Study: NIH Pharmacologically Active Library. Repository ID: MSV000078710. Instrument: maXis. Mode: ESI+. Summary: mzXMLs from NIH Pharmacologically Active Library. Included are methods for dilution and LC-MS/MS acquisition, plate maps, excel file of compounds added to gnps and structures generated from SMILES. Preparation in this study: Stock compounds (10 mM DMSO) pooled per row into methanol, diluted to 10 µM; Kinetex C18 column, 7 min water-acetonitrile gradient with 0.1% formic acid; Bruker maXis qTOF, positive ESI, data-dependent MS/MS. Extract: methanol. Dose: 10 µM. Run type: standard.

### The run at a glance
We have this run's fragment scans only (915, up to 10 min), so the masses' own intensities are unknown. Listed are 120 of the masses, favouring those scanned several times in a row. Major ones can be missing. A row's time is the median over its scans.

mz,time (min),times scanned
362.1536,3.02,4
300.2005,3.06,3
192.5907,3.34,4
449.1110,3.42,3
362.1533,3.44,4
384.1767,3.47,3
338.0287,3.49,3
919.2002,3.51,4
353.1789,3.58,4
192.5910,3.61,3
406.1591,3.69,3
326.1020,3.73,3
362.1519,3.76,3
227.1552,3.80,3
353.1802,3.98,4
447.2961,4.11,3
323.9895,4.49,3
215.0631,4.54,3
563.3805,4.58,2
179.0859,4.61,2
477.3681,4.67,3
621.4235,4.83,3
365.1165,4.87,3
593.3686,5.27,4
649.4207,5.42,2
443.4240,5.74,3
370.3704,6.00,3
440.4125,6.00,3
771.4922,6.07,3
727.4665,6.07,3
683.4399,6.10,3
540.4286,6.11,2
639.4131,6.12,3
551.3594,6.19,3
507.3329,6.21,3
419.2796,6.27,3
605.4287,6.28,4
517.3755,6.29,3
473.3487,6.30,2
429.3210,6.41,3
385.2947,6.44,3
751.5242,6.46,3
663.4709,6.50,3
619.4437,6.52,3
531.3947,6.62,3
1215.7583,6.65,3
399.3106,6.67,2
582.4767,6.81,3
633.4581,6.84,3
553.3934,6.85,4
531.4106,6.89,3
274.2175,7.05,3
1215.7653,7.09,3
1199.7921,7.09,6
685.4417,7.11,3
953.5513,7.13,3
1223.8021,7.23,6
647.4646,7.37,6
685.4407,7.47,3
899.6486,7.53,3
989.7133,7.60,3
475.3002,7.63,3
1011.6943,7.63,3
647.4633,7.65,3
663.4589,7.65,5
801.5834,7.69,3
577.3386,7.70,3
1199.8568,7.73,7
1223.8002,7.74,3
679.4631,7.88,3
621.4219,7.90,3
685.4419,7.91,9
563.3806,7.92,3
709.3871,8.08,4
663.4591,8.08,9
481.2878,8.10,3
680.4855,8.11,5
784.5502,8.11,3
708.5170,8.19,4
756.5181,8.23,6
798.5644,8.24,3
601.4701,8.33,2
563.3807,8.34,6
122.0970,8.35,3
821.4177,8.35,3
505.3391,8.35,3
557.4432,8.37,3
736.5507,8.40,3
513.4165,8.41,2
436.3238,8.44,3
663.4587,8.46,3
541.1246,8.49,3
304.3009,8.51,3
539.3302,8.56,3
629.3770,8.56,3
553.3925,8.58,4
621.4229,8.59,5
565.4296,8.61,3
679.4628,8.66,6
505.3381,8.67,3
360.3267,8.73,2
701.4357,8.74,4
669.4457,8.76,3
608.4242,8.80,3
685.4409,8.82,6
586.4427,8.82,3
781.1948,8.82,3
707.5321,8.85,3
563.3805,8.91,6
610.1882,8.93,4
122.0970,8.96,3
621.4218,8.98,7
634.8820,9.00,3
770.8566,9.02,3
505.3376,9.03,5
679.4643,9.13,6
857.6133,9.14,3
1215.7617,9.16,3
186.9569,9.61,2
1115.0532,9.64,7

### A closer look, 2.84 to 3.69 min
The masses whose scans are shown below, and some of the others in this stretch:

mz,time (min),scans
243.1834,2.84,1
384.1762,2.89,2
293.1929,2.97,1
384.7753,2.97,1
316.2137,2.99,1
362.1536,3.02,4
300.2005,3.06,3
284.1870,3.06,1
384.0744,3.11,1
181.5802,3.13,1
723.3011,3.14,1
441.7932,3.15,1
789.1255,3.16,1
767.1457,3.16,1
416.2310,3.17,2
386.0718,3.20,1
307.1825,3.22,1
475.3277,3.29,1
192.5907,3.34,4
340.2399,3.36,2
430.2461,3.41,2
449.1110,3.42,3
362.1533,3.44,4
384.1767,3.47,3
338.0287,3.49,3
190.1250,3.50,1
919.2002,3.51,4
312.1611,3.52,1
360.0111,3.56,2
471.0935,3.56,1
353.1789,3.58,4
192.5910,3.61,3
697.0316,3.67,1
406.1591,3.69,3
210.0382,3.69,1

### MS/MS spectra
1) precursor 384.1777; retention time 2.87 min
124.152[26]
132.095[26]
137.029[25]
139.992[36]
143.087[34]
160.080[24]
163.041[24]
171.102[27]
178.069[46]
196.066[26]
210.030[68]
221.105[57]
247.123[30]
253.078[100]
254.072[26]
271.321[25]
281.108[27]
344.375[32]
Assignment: [M+H]+ of C21H25N3O2S; best candidate, uncertain: Quetiapine, OCCOCCN1CCN(C2=Nc3ccccc3Sc3ccccc32)CC1.
Peak assignments: 281.108: C17H17N2S+ (C4H9NO2 lost); 254.072: C14H12N3S+ (C7H14O2 lost); 253.078: C15H13N2S+ (C6H13NO2 lost); 221.105: C15H13N2+ (C6H13NO2S lost); 178.069: C10H12NS+; 160.080: C7H14NOS+; 143.087: C8H15S+
Chance of each structure for C21H25N3O2S [M+H]+: Quetiapine, OCCOCCN1CCN(C2=Nc3ccccc3Sc3ccccc32)CC1 (0.61); other (0.39)

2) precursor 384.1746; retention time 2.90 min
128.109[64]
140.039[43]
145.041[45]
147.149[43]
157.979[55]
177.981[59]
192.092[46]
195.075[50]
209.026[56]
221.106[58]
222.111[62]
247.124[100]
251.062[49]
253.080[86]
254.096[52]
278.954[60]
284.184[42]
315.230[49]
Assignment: [M+H]+ of C21H25N3O2S; best candidate, uncertain: Quetiapine, OCCOCCN1CCN(C2=Nc3ccccc3Sc3ccccc32)CC1.
Peak assignments: 253.080: C15H13N2S+ (C6H13NO2 lost); 251.062: C15H11N2S+ (C6H15NO2 lost); 221.106: C15H13N2+ (C6H13NO2S lost); 147.149: C7H19N2O+; 145.041: C5H9N2OS+
Chance of each structure for C21H25N3O2S [M+H]+: Quetiapine, OCCOCCN1CCN(C2=Nc3ccccc3Sc3ccccc32)CC1 (0.61); CCOCC[N+]1([O-])CCN(C2=Nc3ccccc3Sc3ccccc32)CC1 (in silico) (0.03); other (0.36)

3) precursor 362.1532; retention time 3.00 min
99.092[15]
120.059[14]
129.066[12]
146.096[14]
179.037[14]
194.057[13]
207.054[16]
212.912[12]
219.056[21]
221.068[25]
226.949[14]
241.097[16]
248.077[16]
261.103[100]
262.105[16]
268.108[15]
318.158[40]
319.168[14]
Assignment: Likely Levofloxacin, CC1COc2c(N3CCN(C)CC3)c(F)cc3c(=O)c(C(=O)O)cn1c23 (C18H20FN3O4, [M+H]+).
Peak assignments: 318.158: C17H21FN3O2+ (CO2 lost); 219.056: C11H8FN2O2+ (C7H13NO2 lost); 207.054: C10H8FN2O2+ (C8H13NO2 lost); 129.066: C5H9N2O2+; 99.092: C5H11N2+ (*N1CCN(C)CC1)
Chance of each structure for C18H20FN3O4 [M+H]+: Levofloxacin, CC1COc2c(N3CCN(C)CC3)c(F)cc3c(=O)c(C(=O)O)cn1c23 (0.77); CC1C(C(=O)O)Oc2c(N3CCN(C)CC3)c(F)cc3c(=O)ccn1c23 (0.06); CC1COc2c(F)c(N3CCN(C)CC3)cc3c(=O)c(C(=O)O)cn1c23 (0.04); other (0.13)

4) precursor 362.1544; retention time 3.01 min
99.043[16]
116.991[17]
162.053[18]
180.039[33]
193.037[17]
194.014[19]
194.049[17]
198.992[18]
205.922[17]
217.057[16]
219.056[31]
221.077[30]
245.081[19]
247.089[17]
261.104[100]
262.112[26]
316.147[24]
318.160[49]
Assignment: [M+H]+ of C18H20FN3O4; best candidate, uncertain: Levofloxacin, CC1COc2c(N3CCN(C)CC3)c(F)cc3c(=O)c(C(=O)O)cn1c23.
Peak assignments: 318.160: C17H21FN3O2+ (CO2 lost); 316.147: C17H19FN3O2+ (CH2O2 lost); 245.081: C14H13O4+ (C4H8FN3 lost); 221.077: C16H10F+; 219.056: C11H8FN2O2+ (C7H13NO2 lost); 162.053: C9H8NO2+; 116.991: C2HN2O4+
Chance of each structure for C18H20FN3O4 [M+H]+: Levofloxacin, CC1COc2c(N3CCN(C)CC3)c(F)cc3c(=O)c(C(=O)O)cn1c23 (0.61); COc1c(N2CCNCC2)c(F)cc2c(=O)c(C(=O)O)cn(C3CC3)c12 (0.06); CC1CNCCN1c1c(F)cc2c(=O)c(C(=O)O)cn(C3CC3)c2c1O (in silico) (0.03); other (0.30)

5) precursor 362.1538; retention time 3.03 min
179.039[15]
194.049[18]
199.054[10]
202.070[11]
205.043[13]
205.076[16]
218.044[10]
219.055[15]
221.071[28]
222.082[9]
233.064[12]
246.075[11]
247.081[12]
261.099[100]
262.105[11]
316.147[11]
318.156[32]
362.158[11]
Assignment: Likely Levofloxacin, CC1COc2c(N3CCN(C)CC3)c(F)cc3c(=O)c(C(=O)O)cn1c23 (C18H20FN3O4, [M+H]+).
Peak assignments: 316.147: C17H19FN3O2+ (CH2O2 lost); 246.075: C13H12NO4+ (C5H9FN2 lost); 221.071: C11H10FN2O2+ (C7H11NO2 lost); 219.055: C11H8FN2O2+ (C7H13NO2 lost); 218.044: C11H8NO4+ (C7H13FN2 lost); 205.076: C11H10FN2O+ (C7H11NO3 lost)
Chance of each structure for C18H20FN3O4 [M+H]+: Levofloxacin, CC1COc2c(N3CCN(C)CC3)c(F)cc3c(=O)c(C(=O)O)cn1c23 (0.77); CC1C(C(=O)O)Oc2c(N3CCN(C)CC3)c(F)cc3c(=O)ccn1c23 (0.09); other (0.14)

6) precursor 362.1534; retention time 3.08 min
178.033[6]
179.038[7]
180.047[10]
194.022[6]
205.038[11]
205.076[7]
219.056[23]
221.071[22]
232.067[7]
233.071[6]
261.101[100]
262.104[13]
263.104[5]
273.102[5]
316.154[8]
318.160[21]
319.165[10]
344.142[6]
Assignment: Likely Levofloxacin, CC1COc2c(N3CCN(C)CC3)c(F)cc3c(=O)c(C(=O)O)cn1c23 (C18H20FN3O4, [M+H]+).
Peak assignments: 344.142: C18H19FN3O3+ (H2O lost); 318.160: C17H21FN3O2+ (CO2 lost); 221.071: C11H10FN2O2+ (C7H11NO2 lost); 219.056: C11H8FN2O2+ (C7H13NO2 lost); 205.076: C11H10FN2O+ (C7H11NO3 lost); 205.038: C10H6FN2O2+ (C8H15NO2 lost); 180.047: C9H7FNO2+ (C9H14N2O2 lost)
Chance of each structure for C18H20FN3O4 [M+H]+: Levofloxacin, CC1COc2c(N3CCN(C)CC3)c(F)cc3c(=O)c(C(=O)O)cn1c23 (0.84); other (0.16)

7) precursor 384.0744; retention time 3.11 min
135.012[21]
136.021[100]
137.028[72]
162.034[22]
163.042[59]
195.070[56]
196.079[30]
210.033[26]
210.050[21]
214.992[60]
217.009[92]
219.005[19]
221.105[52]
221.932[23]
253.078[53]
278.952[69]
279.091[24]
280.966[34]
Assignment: Likely Brinzolamide, CCNC1CN(CCCOC)S(=O)(=O)c2sc(S(N)(=O)=O)cc21 (C12H21N3O5S3, [M+H]+).
Peak assignments: 217.009: C7H9N2O2S2+ (C5H13NO3S lost); 210.050: C8H8N3O4+; 210.033: C8H8N3O2S+; 196.079: C10H14NOS+ (C2H8N2O4S2 lost); 163.042: C6H11O3S+; 137.028: C4H9O3S+; 136.021: C7H6NS+; 135.012: C4H7O3S+
Chance of each structure for C12H21N3O5S3 [M+H]+: Brinzolamide, CCNC1CN(CCCOC)S(=O)(=O)c2sc(S(N)(=O)=O)cc21 (0.79); other (0.21)

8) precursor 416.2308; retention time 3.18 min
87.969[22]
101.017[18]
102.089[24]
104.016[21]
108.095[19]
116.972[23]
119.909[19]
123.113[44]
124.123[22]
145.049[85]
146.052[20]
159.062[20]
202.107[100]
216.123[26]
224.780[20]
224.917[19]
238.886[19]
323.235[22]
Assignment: The ion is C20H34NO8+. This scan alone may not settle the call. Some main peaks are unassigned, so the spectrum may be mixed.

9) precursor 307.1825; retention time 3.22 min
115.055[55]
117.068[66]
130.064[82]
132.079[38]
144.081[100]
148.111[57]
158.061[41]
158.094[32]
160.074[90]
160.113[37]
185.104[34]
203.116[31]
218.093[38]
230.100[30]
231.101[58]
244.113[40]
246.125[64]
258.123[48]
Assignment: Tentative composition C20H23N2O+.
Peak assignments: 246.125: C18H16N+ (C2H7NO lost); 244.113: C18H14N+; 218.093: C16H12N+ (C4H11NO lost); 203.116: C12H15N2O+ (C8H8 lost); 160.113: C11H14N+ (C9H9NO lost); 160.074: C10H10NO+ (C10H13N lost); 158.094: C11H12N+ (C9H11NO lost); 158.061: C10H8NO+ (C10H15N lost); 148.111: C10H14N+ (C10H9NO lost); 144.081: C10H10N+ (C10H13NO lost); 132.079: C9H10N+ (C11H13NO lost); 130.064: C9H8N+ (C11H15NO lost); 117.068: C9H9+ (C11H14N2O lost); 115.055: C9H7+ (C11H16N2O lost)

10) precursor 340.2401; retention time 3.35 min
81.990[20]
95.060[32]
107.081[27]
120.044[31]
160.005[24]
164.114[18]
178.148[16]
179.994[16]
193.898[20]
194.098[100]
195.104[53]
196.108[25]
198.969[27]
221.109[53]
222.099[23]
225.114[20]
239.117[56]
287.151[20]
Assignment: Likely disopyramide, CC(C)N(CCC(C(N)=O)(c1ccccc1)c1ccccn1)C(C)C (C21H29N3O, [M+H]+). Some main peaks are unassigned, so the spectrum may be mixed.

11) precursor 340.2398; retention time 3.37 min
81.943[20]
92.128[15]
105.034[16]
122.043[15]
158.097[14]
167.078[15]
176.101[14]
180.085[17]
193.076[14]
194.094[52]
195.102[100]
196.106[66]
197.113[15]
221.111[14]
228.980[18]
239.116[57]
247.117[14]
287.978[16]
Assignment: [M+H]+ of C21H29N3O; best candidate, uncertain: disopyramide, CC(C)N(CCC(C(N)=O)(c1ccccc1)c1ccccn1)C(C)C. Some main peaks are unassigned, so the spectrum may be mixed.

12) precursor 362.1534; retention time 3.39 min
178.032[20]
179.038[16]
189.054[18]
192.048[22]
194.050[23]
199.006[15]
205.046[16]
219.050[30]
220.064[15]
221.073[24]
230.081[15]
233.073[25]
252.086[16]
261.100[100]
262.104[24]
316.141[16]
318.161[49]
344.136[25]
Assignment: Likely Levofloxacin, CC1COc2c(N3CCN(C)CC3)c(F)cc3c(=O)c(C(=O)O)cn1c23 (C18H20FN3O4, [M+H]+).
Peak assignments: 344.136: C18H19FN3O3+ (H2O lost); 318.161: C17H21FN3O2+ (CO2 lost)
Chance of each structure for C18H20FN3O4 [M+H]+: Levofloxacin, CC1COc2c(N3CCN(C)CC3)c(F)cc3c(=O)c(C(=O)O)cn1c23 (0.77); CC1COc2c(F)c(N3CCN(C)CC3)cc3c(=O)c(C(=O)O)cn1c23 (0.05); CC1CN(c2c(F)cc3c(=O)c(C(=O)O)cn(C4CC4)c3c2O)CCN1 (0.03); other (0.15)

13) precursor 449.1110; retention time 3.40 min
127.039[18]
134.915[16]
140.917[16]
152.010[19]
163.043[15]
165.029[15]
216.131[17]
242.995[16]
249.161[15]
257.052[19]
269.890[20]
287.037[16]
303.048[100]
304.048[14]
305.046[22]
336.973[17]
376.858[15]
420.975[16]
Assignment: The ion is C21H21O11+. This scan alone may not settle the call.
Peak assignments: 303.048: C15H11O7+ (C6H10O4 lost); 287.037: C11H11O9+ (C10H10O2 lost); 257.052: C7H13O10+ (C14H8O lost); 127.039: C6H7O3+

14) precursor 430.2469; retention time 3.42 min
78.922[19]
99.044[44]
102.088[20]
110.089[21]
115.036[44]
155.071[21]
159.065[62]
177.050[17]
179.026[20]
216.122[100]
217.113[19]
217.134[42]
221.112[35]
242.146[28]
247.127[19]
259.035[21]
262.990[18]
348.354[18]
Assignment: The ion is C21H36NO8+. This scan alone may not settle the call. Some main peaks are unassigned, so the spectrum may be mixed.

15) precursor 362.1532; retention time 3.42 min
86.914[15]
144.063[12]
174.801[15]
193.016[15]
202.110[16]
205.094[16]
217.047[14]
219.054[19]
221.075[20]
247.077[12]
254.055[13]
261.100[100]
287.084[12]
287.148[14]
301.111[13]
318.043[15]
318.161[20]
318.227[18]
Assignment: [M+H]+ of C18H20FN3O4; best candidate, uncertain: Levofloxacin, CC1COc2c(N3CCN(C)CC3)c(F)cc3c(=O)c(C(=O)O)cn1c23.
Peak assignments: 318.161: C17H21FN3O2+ (CO2 lost); 287.084: C15H12FN2O3+ (C3H9NO lost); 254.055: C10H9FN3O4+ (C8H12 lost); 221.075: C16H10F+; 219.054: C11H8FN2O2+ (C7H13NO2 lost); 205.094: C11H13N2O2+ (C7H8FNO2 lost)
Chance of each structure for C18H20FN3O4 [M+H]+: Levofloxacin, CC1COc2c(N3CCN(C)CC3)c(F)cc3c(=O)c(C(=O)O)cn1c23 (0.57); COc1c(N2CCNCC2)c(F)cc2c(=O)c(C(=O)O)cn(C3CC3)c12 (0.05); CC1CNCCN1c1c(F)cc2c(=O)c(C(=O)O)cn(C3CC3)c2c1O (in silico) (0.04); CC1CN(c2c(F)cc3c(=O)c(C(=O)O)cn(C4CC4)c3c2O)CCN1 (0.04); other (0.30)

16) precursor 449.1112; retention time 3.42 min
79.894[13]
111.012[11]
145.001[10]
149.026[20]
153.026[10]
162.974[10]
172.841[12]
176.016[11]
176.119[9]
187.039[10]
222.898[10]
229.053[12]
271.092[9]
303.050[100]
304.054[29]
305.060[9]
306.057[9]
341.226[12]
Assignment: Tentative composition C21H21O11+.

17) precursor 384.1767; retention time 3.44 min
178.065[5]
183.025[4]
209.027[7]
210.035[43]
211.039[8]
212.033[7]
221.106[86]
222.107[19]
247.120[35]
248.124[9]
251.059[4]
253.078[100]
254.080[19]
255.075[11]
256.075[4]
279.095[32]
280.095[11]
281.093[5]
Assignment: Quetiapine, OCCOCCN1CCN(C2=Nc3ccccc3Sc3ccccc32)CC1 or a close isomer (C21H25N3O2S, [M+H]+). This scan alone may not settle the call.
Peak assignments: 279.095: C17H15N2S+ (C4H11NO2 lost); 253.078: C15H13N2S+ (C6H13NO2 lost); 247.120: C17H15N2+ (C4H11NO2S lost); 221.106: C15H13N2+ (C6H13NO2S lost); 183.025: C12H7S+
Chance of each structure for C21H25N3O2S [M+H]+: Quetiapine, OCCOCCN1CCN(C2=Nc3ccccc3Sc3ccccc32)CC1 (0.29); COCC(CO)N1CCN(C2=Nc3ccccc3Sc3ccccc32)CC1 (0.05); other (0.66)

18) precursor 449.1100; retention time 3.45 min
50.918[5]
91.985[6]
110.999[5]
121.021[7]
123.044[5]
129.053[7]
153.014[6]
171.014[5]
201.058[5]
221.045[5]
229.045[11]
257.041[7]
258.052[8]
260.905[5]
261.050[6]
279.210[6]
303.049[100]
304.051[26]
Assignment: The ion is C21H21O11+. Class: Flavonoids.
Peak assignments: 303.049: C15H11O7+ (C6H10O4 lost); 221.045: C11H9O5+; 201.058: C5H13O8+; 129.053: C6H9O3+; 123.044: C7H7O2+

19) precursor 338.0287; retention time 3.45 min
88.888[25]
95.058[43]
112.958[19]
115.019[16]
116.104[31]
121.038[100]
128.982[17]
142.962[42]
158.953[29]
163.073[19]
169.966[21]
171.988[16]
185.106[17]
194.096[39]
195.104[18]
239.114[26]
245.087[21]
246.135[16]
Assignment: [M+H]+ of C13H11N3O4S2; best candidate, uncertain: tenoxicam, CN1C(C(=O)Nc2ccccn2)=C(O)c2sccc2S1(=O)=O.
Peak assignments: 171.988: C6H6NOS2+ (C7H6N2O3 lost); 142.962: C5H3OS2+ (C8H9N3O3 lost); 128.982: C5H5S2+; 121.038: C6H5N2O+
Chance of each structure for C13H11N3O4S2 [M+H]+: tenoxicam, CN1C(C(=O)Nc2ccccn2)=C(O)c2sccc2S1(=O)=O (0.75); other (0.25)

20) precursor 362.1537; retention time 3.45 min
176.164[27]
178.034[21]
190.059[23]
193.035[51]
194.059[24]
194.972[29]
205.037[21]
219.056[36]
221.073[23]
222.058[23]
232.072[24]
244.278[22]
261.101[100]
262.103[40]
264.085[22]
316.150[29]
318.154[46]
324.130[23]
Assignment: [M+H]+ of C18H20FN3O4; best candidate, uncertain: Levofloxacin, CC1COc2c(N3CCN(C)CC3)c(F)cc3c(=O)c(C(=O)O)cn1c23. Class: Quinolines and derivatives.
Peak assignments: 324.130: C18H18N3O3+; 222.058: C11H9FNO3+ (C7H12N2O lost); 219.056: C11H8FN2O2+ (C7H13NO2 lost); 190.059: C9H8N3O2+ (C9H13FO2 lost)
Chance of each structure for C18H20FN3O4 [M+H]+: Levofloxacin, CC1COc2c(N3CCN(C)CC3)c(F)cc3c(=O)c(C(=O)O)cn1c23 (0.57); COc1c(N2CCNCC2)c(F)cc2c(=O)c(C(=O)O)cn(C3CC3)c12 (0.10); CC1CN(c2c(F)cc3c(=O)c(C(=O)O)cn(C4CC4)c3c2O)CCN1 (0.04); CC1CNCCN1c1c(F)cc2c(=O)c(C(=O)O)cn(C3CC3)c2c1O (in silico) (0.03); other (0.26)

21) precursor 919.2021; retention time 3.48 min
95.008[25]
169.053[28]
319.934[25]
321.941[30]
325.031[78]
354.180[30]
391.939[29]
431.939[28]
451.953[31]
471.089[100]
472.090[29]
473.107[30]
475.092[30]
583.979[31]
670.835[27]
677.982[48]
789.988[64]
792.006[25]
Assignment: Tentative composition C42H40NaO22+. Another ion of the same compound would help confirm this.

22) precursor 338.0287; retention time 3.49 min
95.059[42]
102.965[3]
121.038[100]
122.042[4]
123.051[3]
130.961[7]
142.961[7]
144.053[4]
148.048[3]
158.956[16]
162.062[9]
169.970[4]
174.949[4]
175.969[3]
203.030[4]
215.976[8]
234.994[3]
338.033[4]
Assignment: Tentatively tenoxicam, CN1C(C(=O)Nc2ccccn2)=C(O)c2sccc2S1(=O)=O or a related isomer (C13H11N3O4S2, [M+H]+). This scan alone may not settle the call.
Peak assignments: 158.956: C5H3O2S2+ (C8H9N3O2 lost); 142.961: C5H3OS2+ (C8H9N3O3 lost); 130.961: C4H3OS2+; 121.038: C6H5N2O+; 95.059: C5H7N2+
Chance of each structure for C13H11N3O4S2 [M+H]+: tenoxicam, CN1C(C(=O)Nc2ccccn2)=C(O)c2sccc2S1(=O)=O (0.46); other (0.54)

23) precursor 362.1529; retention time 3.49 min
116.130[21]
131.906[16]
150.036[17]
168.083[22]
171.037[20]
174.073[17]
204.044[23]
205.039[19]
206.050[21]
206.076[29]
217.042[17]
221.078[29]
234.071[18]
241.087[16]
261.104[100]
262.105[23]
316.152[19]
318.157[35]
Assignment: [M+H]+ of C18H20FN3O4; best candidate, uncertain: Levofloxacin, CC1COc2c(N3CCN(C)CC3)c(F)cc3c(=O)c(C(=O)O)cn1c23.
Peak assignments: 318.157: C17H21FN3O2+ (CO2 lost); 234.071: C16H9FN+; 205.039: C10H6FN2O2+ (C8H15NO2 lost); 204.044: C11H7FNO2+ (C7H14N2O2 lost); 174.073: C11H9FN+ (C7H12N2O4 lost); 168.083: C9H11FNO+ (C9H10N2O3 lost); 150.036: C8H5FNO+
Chance of each structure for C18H20FN3O4 [M+H]+: Levofloxacin, CC1COc2c(N3CCN(C)CC3)c(F)cc3c(=O)c(C(=O)O)cn1c23 (0.61); COc1c(N2CCNCC2)c(F)cc2c(=O)c(C(=O)O)cn(C3CC3)c12 (0.04); CC1CNCCN1c1c(F)cc2c(=O)c(C(=O)O)cn(C3CC3)c2c1O (in silico) (0.03); other (0.32)

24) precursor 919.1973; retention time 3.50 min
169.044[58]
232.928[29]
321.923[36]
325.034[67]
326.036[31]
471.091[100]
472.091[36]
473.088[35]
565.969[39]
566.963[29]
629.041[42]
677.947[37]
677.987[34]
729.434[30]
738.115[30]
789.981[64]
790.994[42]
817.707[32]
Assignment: Tentatively quercitrin, CC1OC(Oc2c(-c3ccc(O)c(O)c3)oc3cc(O)cc(O)c3c2=O)C(O)C(O)C1O or a related isomer (C21H20O11, [2M+Na]+). Another ion of the same compound would help confirm this.

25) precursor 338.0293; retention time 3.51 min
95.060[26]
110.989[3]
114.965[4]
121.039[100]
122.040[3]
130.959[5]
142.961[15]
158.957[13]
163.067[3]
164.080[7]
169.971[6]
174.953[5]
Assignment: Tentatively tenoxicam, CN1C(C(=O)Nc2ccccn2)=C(O)c2sccc2S1(=O)=O or a related isomer (C13H11N3O4S2, [M+H]+). This scan alone may not settle the call.
Peak assignments: 174.953: C5H3O3S2+ (C8H9N3O lost); 169.971: C6H4NOS2+ (C7H8N2O3 lost); 158.957: C5H3O2S2+ (C8H9N3O2 lost); 142.961: C5H3OS2+ (C8H9N3O3 lost); 121.039: C6H5N2O+; 95.060: C5H7N2+
Chance of each structure for C13H11N3O4S2 [M+H]+: tenoxicam, CN1C(C(=O)Nc2ccccn2)=C(O)c2sccc2S1(=O)=O (0.46); other (0.54)

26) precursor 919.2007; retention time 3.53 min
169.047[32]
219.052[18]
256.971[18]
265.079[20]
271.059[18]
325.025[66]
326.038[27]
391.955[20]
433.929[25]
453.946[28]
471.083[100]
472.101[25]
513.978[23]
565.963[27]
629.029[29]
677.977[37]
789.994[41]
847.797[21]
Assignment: Tentative composition C42H40NaO22+. Another ion of the same compound would help confirm this.
Peak assignments: 169.047: C6H10NaO4+

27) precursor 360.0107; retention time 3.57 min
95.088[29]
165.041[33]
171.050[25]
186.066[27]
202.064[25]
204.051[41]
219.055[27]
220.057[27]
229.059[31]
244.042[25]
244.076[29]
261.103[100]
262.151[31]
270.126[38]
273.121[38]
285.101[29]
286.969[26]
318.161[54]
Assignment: Elutes with scan 19, and together they fit one molecule, C13H11N3O4S2, as [M+H]+ there and [M+Na]+ here. So this ion is probably C13H11N3NaO4S2+.

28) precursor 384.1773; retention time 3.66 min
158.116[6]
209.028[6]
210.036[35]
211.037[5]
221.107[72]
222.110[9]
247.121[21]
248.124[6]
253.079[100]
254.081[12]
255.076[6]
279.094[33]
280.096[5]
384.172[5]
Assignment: [M+H]+ of C21H25N3O2S: Quetiapine, OCCOCCN1CCN(C2=Nc3ccccc3Sc3ccccc32)CC1. Class: Benzothiazepines.
Peak assignments: 384.172: precursor; 279.094: C17H15N2S+ (C4H11NO2 lost); 253.079: C15H13N2S+ (C6H13NO2 lost); 247.121: C17H15N2+ (C4H11NO2S lost); 221.107: C15H13N2+ (C6H13NO2S lost); 210.036: C13H8NS+ (*C1=Nc2ccccc2Sc2ccccc21); 158.116: C8H16NO2+
Chance of each structure for C21H25N3O2S [M+H]+: Quetiapine, OCCOCCN1CCN(C2=Nc3ccccc3Sc3ccccc32)CC1 (0.92); other (0.08)

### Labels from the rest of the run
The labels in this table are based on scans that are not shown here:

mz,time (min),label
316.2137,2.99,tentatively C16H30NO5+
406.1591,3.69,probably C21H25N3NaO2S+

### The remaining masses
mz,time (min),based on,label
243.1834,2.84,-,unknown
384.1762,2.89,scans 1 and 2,"tentatively Quetiapine, C21H25N3O2S [M+H]+"
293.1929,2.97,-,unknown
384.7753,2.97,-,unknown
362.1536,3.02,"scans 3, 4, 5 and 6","likely Levofloxacin, C18H20FN3O4 [M+H]+"
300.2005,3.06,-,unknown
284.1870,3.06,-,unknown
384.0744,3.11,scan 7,"likely Brinzolamide, C12H21N3O5S3 [M+H]+"
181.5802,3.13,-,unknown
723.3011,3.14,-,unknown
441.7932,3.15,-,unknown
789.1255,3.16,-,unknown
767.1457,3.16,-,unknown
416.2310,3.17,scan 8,probably C20H34NO8+ (the spectrum may be mixed)
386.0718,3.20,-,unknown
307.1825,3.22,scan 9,tentatively C20H23N2O+
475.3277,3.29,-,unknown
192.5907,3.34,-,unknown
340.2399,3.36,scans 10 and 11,"likely disopyramide, C21H29N3O [M+H]+ (the spectrum may be mixed)"
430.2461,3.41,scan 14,probably C21H36NO8+ (the spectrum may be mixed)
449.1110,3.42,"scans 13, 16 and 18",probably C21H21O11+
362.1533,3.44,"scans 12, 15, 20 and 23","likely Levofloxacin, C18H20FN3O4 [M+H]+"
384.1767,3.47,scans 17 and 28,"likely Quetiapine or an isomer, C21H25N3O2S [M+H]+"
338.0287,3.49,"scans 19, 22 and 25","tentatively tenoxicam, C13H11N3O4S2 [M+H]+"
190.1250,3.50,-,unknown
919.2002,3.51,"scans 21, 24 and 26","tentatively quercitrin or an isomer, C21H20O11 [2M+Na]+"
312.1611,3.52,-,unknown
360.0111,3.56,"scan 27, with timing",probably [M+Na]+ of the molecule that gives 338.0287 (tentatively tenoxicam)
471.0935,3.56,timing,probably [M+Na]+ of the molecule that gives 919.2002 (tentatively quercitrin or an isomer)
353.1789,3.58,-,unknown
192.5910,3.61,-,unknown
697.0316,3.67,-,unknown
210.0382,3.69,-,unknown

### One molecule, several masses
- At 3.49 min, 2 masses probably come from one molecule, tentatively tenoxicam (C13H11N3O4S2): 338.0287 [M+H]+ and 360.0111 [M+Na]+.
- At 3.51 min, 2 masses probably come from one molecule, tentatively quercitrin or an isomer (C21H20O11): 919.2002 [2M+Na]+ and 471.0935 [M+Na]+.